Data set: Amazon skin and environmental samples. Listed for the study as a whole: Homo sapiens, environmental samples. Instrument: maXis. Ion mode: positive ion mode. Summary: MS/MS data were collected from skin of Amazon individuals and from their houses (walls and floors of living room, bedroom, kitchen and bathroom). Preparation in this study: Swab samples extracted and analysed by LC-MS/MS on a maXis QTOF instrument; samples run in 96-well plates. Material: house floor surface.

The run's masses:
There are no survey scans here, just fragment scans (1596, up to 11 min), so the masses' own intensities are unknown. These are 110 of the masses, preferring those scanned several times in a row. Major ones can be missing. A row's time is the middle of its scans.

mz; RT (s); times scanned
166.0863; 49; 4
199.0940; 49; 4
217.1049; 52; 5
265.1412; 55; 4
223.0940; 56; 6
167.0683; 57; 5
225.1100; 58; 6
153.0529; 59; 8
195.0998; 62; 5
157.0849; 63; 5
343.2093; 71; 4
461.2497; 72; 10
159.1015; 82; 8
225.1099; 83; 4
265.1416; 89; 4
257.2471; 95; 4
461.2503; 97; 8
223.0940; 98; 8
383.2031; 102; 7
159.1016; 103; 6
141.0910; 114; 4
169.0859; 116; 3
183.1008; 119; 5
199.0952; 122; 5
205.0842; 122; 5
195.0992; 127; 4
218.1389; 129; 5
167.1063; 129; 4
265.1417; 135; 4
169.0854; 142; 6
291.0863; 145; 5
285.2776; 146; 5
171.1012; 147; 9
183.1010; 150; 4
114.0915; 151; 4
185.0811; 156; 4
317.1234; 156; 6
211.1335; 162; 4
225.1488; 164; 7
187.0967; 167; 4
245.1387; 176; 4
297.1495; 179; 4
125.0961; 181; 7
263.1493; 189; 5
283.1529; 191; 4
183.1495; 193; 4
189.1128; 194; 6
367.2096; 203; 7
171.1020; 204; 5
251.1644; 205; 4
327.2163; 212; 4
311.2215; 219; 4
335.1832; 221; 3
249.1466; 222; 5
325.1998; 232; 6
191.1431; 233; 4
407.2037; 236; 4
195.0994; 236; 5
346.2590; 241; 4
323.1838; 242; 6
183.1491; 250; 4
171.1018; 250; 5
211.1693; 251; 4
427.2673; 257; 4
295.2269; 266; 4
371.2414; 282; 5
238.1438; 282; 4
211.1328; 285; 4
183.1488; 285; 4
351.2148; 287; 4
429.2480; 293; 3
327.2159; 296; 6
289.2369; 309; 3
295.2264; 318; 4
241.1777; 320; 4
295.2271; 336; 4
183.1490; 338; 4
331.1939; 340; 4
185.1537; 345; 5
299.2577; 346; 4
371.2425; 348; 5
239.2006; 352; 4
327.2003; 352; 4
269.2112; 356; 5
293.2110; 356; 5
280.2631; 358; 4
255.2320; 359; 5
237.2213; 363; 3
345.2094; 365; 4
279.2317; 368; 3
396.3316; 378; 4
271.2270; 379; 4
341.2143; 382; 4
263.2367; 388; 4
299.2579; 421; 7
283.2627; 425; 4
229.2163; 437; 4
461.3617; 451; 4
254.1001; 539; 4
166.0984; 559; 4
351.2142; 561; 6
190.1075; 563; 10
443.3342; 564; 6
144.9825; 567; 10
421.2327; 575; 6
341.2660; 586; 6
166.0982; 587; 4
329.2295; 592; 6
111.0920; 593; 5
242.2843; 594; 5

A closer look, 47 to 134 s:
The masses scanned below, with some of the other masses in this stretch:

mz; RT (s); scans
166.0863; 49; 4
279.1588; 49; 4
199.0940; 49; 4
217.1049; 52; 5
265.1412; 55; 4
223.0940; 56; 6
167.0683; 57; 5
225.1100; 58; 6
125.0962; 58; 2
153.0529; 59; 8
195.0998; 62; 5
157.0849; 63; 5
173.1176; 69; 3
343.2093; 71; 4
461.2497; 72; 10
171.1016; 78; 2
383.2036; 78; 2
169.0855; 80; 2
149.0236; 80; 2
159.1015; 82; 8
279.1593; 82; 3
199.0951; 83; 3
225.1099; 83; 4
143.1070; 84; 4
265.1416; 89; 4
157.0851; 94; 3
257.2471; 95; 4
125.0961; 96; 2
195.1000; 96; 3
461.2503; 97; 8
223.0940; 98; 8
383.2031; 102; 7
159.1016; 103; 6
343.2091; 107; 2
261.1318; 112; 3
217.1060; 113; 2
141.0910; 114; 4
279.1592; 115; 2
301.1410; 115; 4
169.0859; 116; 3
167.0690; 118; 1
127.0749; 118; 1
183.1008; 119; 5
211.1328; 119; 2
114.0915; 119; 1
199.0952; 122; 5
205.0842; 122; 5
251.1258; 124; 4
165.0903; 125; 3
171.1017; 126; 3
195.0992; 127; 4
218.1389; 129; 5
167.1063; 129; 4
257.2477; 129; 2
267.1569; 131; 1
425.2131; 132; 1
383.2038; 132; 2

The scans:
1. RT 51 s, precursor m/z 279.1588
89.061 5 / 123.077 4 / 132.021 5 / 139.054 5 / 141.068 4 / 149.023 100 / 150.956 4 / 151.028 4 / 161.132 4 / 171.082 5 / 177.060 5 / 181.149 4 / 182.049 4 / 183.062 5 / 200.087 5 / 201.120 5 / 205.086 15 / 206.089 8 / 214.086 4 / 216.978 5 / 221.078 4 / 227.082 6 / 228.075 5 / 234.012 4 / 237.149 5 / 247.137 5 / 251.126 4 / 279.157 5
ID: C16H23O4+; most likely C16H22O4 as [M+H]+. No structure assigned. Estimated probability 0.97.
Peak formulas, by exact mass: 139.054 C11H7+ | 149.023 C8H5O3+ | 205.086 C12H13O3+ (loss of C4H10O) | 237.149 C14H21O3+ (loss of C2H2O) | 279.157 precursor
Chance of each structure for C16H22O4 [M+H]+: Dibutyl phthalate, CCCCOC(=O)c1ccccc1C(=O)OCCCC (19%) | Octyl hydrogen phthalate, CCCCCCCCOC(=O)c1ccccc1C(=O)O (4%) | Diisobutyl phthalate, CC(C)COC(=O)c1ccccc1C(=O)OCC(C)C (3%) | not listed (74%)

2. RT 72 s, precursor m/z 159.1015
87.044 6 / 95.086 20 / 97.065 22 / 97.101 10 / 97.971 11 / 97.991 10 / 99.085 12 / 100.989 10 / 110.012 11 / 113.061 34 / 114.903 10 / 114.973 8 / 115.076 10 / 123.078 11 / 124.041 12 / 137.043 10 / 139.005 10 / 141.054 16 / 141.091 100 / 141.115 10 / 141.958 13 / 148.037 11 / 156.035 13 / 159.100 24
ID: Composition C8H15O3+; not identified further. Estimated probability 0.97.
Peak formulas, by exact mass: 87.044 C4H7O2+ (loss of C4H8O) | 95.086 C7H11+ (loss of CH2O2 + H2O) | 97.065 C6H9O+ (loss of C2H6O2) | 97.101 C7H13+ (loss of CH2O3) | 113.061 C6H9O2+ (loss of C2H6O) | 115.076 C6H11O2+ (loss of C2H4O) | 141.091 C8H13O2+ (loss of H2O) | 159.100 precursor

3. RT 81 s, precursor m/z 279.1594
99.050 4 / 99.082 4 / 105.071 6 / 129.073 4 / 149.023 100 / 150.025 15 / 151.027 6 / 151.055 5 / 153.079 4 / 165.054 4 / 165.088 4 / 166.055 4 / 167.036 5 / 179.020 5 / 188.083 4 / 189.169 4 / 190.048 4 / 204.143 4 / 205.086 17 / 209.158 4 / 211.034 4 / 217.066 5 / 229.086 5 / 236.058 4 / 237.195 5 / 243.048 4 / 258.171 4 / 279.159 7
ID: C16H23O4+; most likely C16H22O4 as [M+H]+. No structure assigned. Estimated probability 0.98.
Peak formulas, by exact mass: 105.071 C8H9+ | 149.023 C8H5O3+ | 205.086 C12H13O3+ (loss of C4H10O) | 279.159 precursor
Chance of each structure for C16H22O4 [M+H]+: Dibutyl phthalate, CCCCOC(=O)c1ccccc1C(=O)OCCCC (20%) | Diisobutyl phthalate, CC(C)COC(=O)c1ccccc1C(=O)OCC(C)C (4%) | Octyl hydrogen phthalate, CCCCCCCCOC(=O)c1ccccc1C(=O)O (4%) | not listed (72%)

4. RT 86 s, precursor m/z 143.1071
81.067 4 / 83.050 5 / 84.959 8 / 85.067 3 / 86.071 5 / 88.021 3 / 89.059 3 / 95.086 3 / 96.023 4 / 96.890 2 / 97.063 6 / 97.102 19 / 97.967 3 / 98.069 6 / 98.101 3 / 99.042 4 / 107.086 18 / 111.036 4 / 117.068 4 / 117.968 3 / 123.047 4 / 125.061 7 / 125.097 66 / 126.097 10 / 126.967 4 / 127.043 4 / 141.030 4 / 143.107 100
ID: Composition C8H15O2+; not identified further. Estimated probability 1.00.
Peak formulas, by exact mass: 83.050 C5H7O+ (loss of C3H8O) | 95.086 C7H11+ (loss of CH4O2) | 107.086 C8H11+ (loss of 2 H2O) | 125.097 C8H13O+ (loss of H2O) | 143.107 precursor
Chance of each structure for C8H14O2 [M+H]+: CCCC1CCCC(=O)O1 (23%) | gamma-Octanolactone, CCCCC1CCC(=O)O1 (6%) | 6,7-dimethyloxepan-2-one, CC1CCCC(=O)OC1C (5%) | 7-ethyloxepan-2-one, CCC1CCCCC(=O)O1 (3%) | not listed (63%)

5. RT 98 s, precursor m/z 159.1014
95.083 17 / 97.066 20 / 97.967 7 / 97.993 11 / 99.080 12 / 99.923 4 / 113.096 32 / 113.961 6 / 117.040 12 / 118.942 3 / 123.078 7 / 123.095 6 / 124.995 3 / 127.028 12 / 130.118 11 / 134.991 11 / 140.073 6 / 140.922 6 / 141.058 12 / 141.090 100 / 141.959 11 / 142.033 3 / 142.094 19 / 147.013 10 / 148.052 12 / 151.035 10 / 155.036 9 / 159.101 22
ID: Composition C8H15O3+; not identified further. Estimated probability 1.00.
Peak formulas, by exact mass: 97.066 C6H9O+ (loss of C2H6O2) | 99.080 C6H11O+ (loss of C2H4O2) | 113.096 C7H13O+ (loss of CH2O2) | 141.090 C8H13O2+ (loss of H2O) | 159.101 precursor

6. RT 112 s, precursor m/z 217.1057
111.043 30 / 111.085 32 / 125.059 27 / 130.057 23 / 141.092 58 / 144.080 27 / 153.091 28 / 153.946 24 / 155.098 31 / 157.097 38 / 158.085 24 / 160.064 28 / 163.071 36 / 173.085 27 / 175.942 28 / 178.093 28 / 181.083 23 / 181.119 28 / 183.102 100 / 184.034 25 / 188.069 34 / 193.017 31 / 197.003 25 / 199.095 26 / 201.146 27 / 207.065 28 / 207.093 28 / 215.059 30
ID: Tentative composition C10H17O5+. A better scan would help confirm this. Some main peaks are unassigned, so the spectrum may be mixed.

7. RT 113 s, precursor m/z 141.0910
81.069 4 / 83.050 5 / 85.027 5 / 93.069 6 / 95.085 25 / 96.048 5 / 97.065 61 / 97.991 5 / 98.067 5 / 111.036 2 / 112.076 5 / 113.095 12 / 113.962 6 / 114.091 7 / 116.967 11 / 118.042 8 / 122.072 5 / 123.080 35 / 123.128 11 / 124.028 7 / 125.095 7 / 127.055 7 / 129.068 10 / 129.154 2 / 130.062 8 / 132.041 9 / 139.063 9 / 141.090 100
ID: Composition C8H13O2+; not identified further. Estimated probability 0.99.
Peak formulas, by exact mass: 83.050 C5H7O+ (loss of C3H6O) | 93.069 C7H9+ (loss of CH4O2) | 95.085 C7H11+ (loss of CH2O2) | 97.065 C6H9O+ (loss of C2H4O) | 113.095 C7H13O+ (loss of CO) | 123.080 C8H11O+ (loss of H2O) | 141.090 precursor
Chance of each structure for C8H12O2 [M+H]+: Dimedone, CC1(C)CC(=O)CC(=O)C1 (14%) | not listed (86%)

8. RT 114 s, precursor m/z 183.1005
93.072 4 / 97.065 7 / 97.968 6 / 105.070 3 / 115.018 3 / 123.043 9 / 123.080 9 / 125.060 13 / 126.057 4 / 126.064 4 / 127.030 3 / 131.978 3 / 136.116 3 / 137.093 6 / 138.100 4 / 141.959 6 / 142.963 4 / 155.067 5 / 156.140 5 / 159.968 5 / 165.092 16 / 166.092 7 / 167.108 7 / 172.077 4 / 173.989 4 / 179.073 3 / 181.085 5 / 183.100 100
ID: Composition C10H15O3+; not identified further. A better scan would help confirm this.

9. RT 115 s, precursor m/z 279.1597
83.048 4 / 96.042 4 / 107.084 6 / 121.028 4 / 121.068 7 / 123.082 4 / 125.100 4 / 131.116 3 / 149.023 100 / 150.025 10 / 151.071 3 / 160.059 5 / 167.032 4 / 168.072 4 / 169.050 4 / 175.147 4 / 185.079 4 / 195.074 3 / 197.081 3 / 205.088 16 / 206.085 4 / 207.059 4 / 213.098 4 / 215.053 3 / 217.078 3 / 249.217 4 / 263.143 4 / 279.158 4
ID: C16H23O4+; most likely C16H22O4 as [M+H]+. No structure assigned. Estimated probability 0.93. Likely class: Benzene and substituted derivatives.
Peak formulas, by exact mass: 121.028 C7H5O2+ | 149.023 C8H5O3+ | 175.147 C13H19+ | 279.158 precursor
Chance of each structure for C16H22O4 [M+H]+: Dibutyl phthalate, CCCCOC(=O)c1ccccc1C(=O)OCCCC (9%) | Diisobutyl phthalate, CC(C)COC(=O)c1ccccc1C(=O)OCC(C)C (5%) | not listed (86%)

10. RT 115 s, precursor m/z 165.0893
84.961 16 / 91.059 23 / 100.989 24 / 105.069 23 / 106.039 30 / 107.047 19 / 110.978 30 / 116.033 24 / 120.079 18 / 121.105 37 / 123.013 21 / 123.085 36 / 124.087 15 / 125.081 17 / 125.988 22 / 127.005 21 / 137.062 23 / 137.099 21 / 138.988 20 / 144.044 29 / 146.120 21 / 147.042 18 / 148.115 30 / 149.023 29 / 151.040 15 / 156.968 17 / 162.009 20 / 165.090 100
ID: Mass differences fit C2H4O2 to 105.069. No confident formula. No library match.

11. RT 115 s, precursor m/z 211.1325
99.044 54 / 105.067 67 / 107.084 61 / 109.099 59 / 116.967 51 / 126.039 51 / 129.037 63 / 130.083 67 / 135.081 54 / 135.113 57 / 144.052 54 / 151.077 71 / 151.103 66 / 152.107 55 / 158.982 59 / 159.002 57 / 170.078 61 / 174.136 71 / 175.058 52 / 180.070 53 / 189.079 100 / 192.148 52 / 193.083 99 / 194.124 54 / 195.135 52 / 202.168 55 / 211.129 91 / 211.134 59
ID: Tentative composition C12H19O3+. Some main peaks are unassigned, so the spectrum may be mixed.

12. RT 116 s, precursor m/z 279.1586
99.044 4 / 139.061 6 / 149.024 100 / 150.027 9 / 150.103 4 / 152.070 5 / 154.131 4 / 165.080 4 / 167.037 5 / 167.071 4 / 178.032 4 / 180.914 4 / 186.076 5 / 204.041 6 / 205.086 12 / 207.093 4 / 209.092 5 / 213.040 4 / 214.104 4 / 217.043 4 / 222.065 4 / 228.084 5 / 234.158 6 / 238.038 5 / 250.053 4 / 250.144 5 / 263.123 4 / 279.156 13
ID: C16H23O4+; most likely C16H22O4 as [M+H]+. No structure assigned. Estimated probability 0.90.
Peak formulas, by exact mass: 149.024 C8H5O3+ | 205.086 C12H13O3+ (loss of C4H10O) | 279.156 precursor
Chance of each structure for C16H22O4 [M+H]+: Dibutyl phthalate, CCCCOC(=O)c1ccccc1C(=O)OCCCC (11%) | Diisobutyl phthalate, CC(C)COC(=O)c1ccccc1C(=O)OCC(C)C (4%) | not listed (85%)

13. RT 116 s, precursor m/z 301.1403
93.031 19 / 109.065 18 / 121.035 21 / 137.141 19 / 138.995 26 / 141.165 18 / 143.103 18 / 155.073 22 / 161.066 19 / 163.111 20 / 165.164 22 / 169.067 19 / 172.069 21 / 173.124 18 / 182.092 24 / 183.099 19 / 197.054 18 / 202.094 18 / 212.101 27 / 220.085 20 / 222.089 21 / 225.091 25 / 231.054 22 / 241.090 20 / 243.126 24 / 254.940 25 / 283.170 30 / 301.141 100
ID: Tentative composition C16H22NaO4+. A better scan would help confirm this.

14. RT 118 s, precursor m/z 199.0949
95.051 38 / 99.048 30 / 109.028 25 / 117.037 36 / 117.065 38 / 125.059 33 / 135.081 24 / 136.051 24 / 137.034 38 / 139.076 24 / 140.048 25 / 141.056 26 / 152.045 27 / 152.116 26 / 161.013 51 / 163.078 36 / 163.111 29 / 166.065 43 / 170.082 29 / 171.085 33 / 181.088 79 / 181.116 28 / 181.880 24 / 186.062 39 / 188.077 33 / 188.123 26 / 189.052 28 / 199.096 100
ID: Small ions: 170.082 C8H12NO3+. No confident formula. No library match.

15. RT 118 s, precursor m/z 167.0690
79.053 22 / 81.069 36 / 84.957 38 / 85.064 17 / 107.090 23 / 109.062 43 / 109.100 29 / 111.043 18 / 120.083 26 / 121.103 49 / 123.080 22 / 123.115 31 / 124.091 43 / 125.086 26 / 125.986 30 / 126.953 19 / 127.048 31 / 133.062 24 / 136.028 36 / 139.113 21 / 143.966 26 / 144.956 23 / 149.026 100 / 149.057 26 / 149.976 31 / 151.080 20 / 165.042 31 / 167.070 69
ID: Mass differences fit H2O to 149.057, CH5N to 136.028, CO2 to 123.080, C3H2O3 to 81.069. No confident formula. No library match.

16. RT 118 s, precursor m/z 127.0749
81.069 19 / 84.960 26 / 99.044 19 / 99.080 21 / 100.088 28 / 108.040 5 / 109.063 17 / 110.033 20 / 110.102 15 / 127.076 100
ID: Tentative composition C7H11O2+.

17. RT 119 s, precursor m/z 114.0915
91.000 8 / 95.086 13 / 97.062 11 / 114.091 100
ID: Composition C6H12NO+; not identified further.

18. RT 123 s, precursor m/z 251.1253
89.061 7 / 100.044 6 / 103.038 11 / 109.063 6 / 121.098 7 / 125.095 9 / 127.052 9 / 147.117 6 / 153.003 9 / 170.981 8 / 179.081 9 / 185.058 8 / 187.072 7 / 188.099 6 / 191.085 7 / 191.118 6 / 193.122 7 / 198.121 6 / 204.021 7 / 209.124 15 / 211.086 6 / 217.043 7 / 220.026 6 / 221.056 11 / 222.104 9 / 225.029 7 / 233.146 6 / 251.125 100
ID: Tentative composition C12H20NaO4+. A better scan would help confirm this.

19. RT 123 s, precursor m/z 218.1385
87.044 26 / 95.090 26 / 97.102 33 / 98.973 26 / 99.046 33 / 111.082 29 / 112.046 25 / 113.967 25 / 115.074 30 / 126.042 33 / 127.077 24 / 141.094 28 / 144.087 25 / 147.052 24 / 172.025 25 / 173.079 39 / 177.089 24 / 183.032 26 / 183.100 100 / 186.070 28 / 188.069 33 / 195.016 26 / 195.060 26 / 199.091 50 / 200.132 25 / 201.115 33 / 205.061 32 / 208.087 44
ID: Composition C10H20NO4+; not identified further. Some main peaks are unassigned, so the spectrum may be mixed.

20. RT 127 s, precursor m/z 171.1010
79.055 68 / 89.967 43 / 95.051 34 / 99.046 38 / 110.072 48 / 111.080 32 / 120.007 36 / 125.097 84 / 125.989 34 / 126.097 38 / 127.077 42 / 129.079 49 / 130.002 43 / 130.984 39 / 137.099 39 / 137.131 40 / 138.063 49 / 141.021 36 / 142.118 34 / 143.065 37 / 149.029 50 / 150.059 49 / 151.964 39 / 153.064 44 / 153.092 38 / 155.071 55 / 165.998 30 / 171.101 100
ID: Tentative composition C9H15O3+. Some main peaks are unassigned, so the spectrum may be mixed.

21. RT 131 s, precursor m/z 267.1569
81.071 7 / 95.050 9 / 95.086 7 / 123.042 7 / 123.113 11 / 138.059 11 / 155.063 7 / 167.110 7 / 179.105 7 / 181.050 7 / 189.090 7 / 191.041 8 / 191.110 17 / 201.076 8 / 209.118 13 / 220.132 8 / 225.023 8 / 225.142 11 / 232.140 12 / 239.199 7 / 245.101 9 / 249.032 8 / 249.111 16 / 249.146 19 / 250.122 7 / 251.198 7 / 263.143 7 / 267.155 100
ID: Tentative composition C13H24NaO4+.

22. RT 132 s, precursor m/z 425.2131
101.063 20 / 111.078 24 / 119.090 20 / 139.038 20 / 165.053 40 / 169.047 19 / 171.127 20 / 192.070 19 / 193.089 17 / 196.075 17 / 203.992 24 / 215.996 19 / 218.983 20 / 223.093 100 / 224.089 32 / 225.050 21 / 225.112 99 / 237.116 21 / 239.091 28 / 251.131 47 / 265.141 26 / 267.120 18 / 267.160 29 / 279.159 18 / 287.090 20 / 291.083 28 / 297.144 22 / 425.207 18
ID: Tentative composition C20H34NaO8+. A better scan would help confirm this.

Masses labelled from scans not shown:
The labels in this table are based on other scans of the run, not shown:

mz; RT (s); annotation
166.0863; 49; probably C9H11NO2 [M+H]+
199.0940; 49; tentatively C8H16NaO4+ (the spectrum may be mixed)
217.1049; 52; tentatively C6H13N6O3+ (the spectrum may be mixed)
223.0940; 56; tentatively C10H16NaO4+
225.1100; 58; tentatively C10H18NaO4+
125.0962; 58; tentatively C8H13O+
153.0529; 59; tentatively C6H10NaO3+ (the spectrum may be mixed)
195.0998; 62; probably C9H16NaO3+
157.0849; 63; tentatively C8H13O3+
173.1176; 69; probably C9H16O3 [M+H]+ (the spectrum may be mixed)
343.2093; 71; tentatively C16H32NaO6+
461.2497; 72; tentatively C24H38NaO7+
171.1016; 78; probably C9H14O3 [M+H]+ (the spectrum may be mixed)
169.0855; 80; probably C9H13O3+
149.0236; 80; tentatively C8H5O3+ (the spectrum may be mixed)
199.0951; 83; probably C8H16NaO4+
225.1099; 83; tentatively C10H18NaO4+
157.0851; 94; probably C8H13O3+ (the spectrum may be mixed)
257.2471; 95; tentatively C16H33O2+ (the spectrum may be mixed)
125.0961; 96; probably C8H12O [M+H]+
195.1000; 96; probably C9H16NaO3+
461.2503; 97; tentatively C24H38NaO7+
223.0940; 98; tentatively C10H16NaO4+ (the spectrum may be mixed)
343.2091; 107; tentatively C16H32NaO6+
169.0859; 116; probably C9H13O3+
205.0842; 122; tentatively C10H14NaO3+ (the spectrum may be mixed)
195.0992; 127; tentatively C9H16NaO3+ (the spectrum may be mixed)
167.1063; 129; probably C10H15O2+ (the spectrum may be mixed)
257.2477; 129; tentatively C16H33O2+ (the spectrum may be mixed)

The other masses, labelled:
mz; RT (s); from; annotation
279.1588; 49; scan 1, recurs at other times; probably C16H22O4 [M+H]+ (perhaps background, or a peak's tail)
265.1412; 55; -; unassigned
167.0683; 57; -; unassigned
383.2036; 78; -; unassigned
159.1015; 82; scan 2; C8H15O3+
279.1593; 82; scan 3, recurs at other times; probably C16H22O4 [M+H]+ (perhaps background, or a peak's tail)
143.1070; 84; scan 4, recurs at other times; C8H15O2+ (perhaps background, or a peak's tail)
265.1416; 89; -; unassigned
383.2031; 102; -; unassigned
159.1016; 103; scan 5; C8H15O3+
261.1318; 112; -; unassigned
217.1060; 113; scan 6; tentatively C10H17O5+ (the spectrum may be mixed)
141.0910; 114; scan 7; C8H13O2+
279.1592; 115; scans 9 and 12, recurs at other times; probably C16H22O4 [M+H]+ (perhaps background, or a peak's tail)
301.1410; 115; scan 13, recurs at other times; tentatively C16H22NaO4+ (perhaps background, or a peak's tail)
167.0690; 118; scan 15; unassigned
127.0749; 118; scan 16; tentatively C7H11O2+
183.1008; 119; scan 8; probably C10H15O3+
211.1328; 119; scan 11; tentatively C12H19O3+ (the spectrum may be mixed)
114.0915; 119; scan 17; probably C6H12NO+
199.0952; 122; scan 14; unassigned
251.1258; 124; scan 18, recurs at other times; tentatively C12H20NaO4+ (perhaps background, or a peak's tail)
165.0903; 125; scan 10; unassigned
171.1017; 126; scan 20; tentatively C9H15O3+ (the spectrum may be mixed)
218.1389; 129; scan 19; probably C10H20NO4+ (the spectrum may be mixed)
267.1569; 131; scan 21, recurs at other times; tentatively C13H24NaO4+ (perhaps background, or a peak's tail)
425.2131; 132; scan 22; tentatively C20H34NaO8+
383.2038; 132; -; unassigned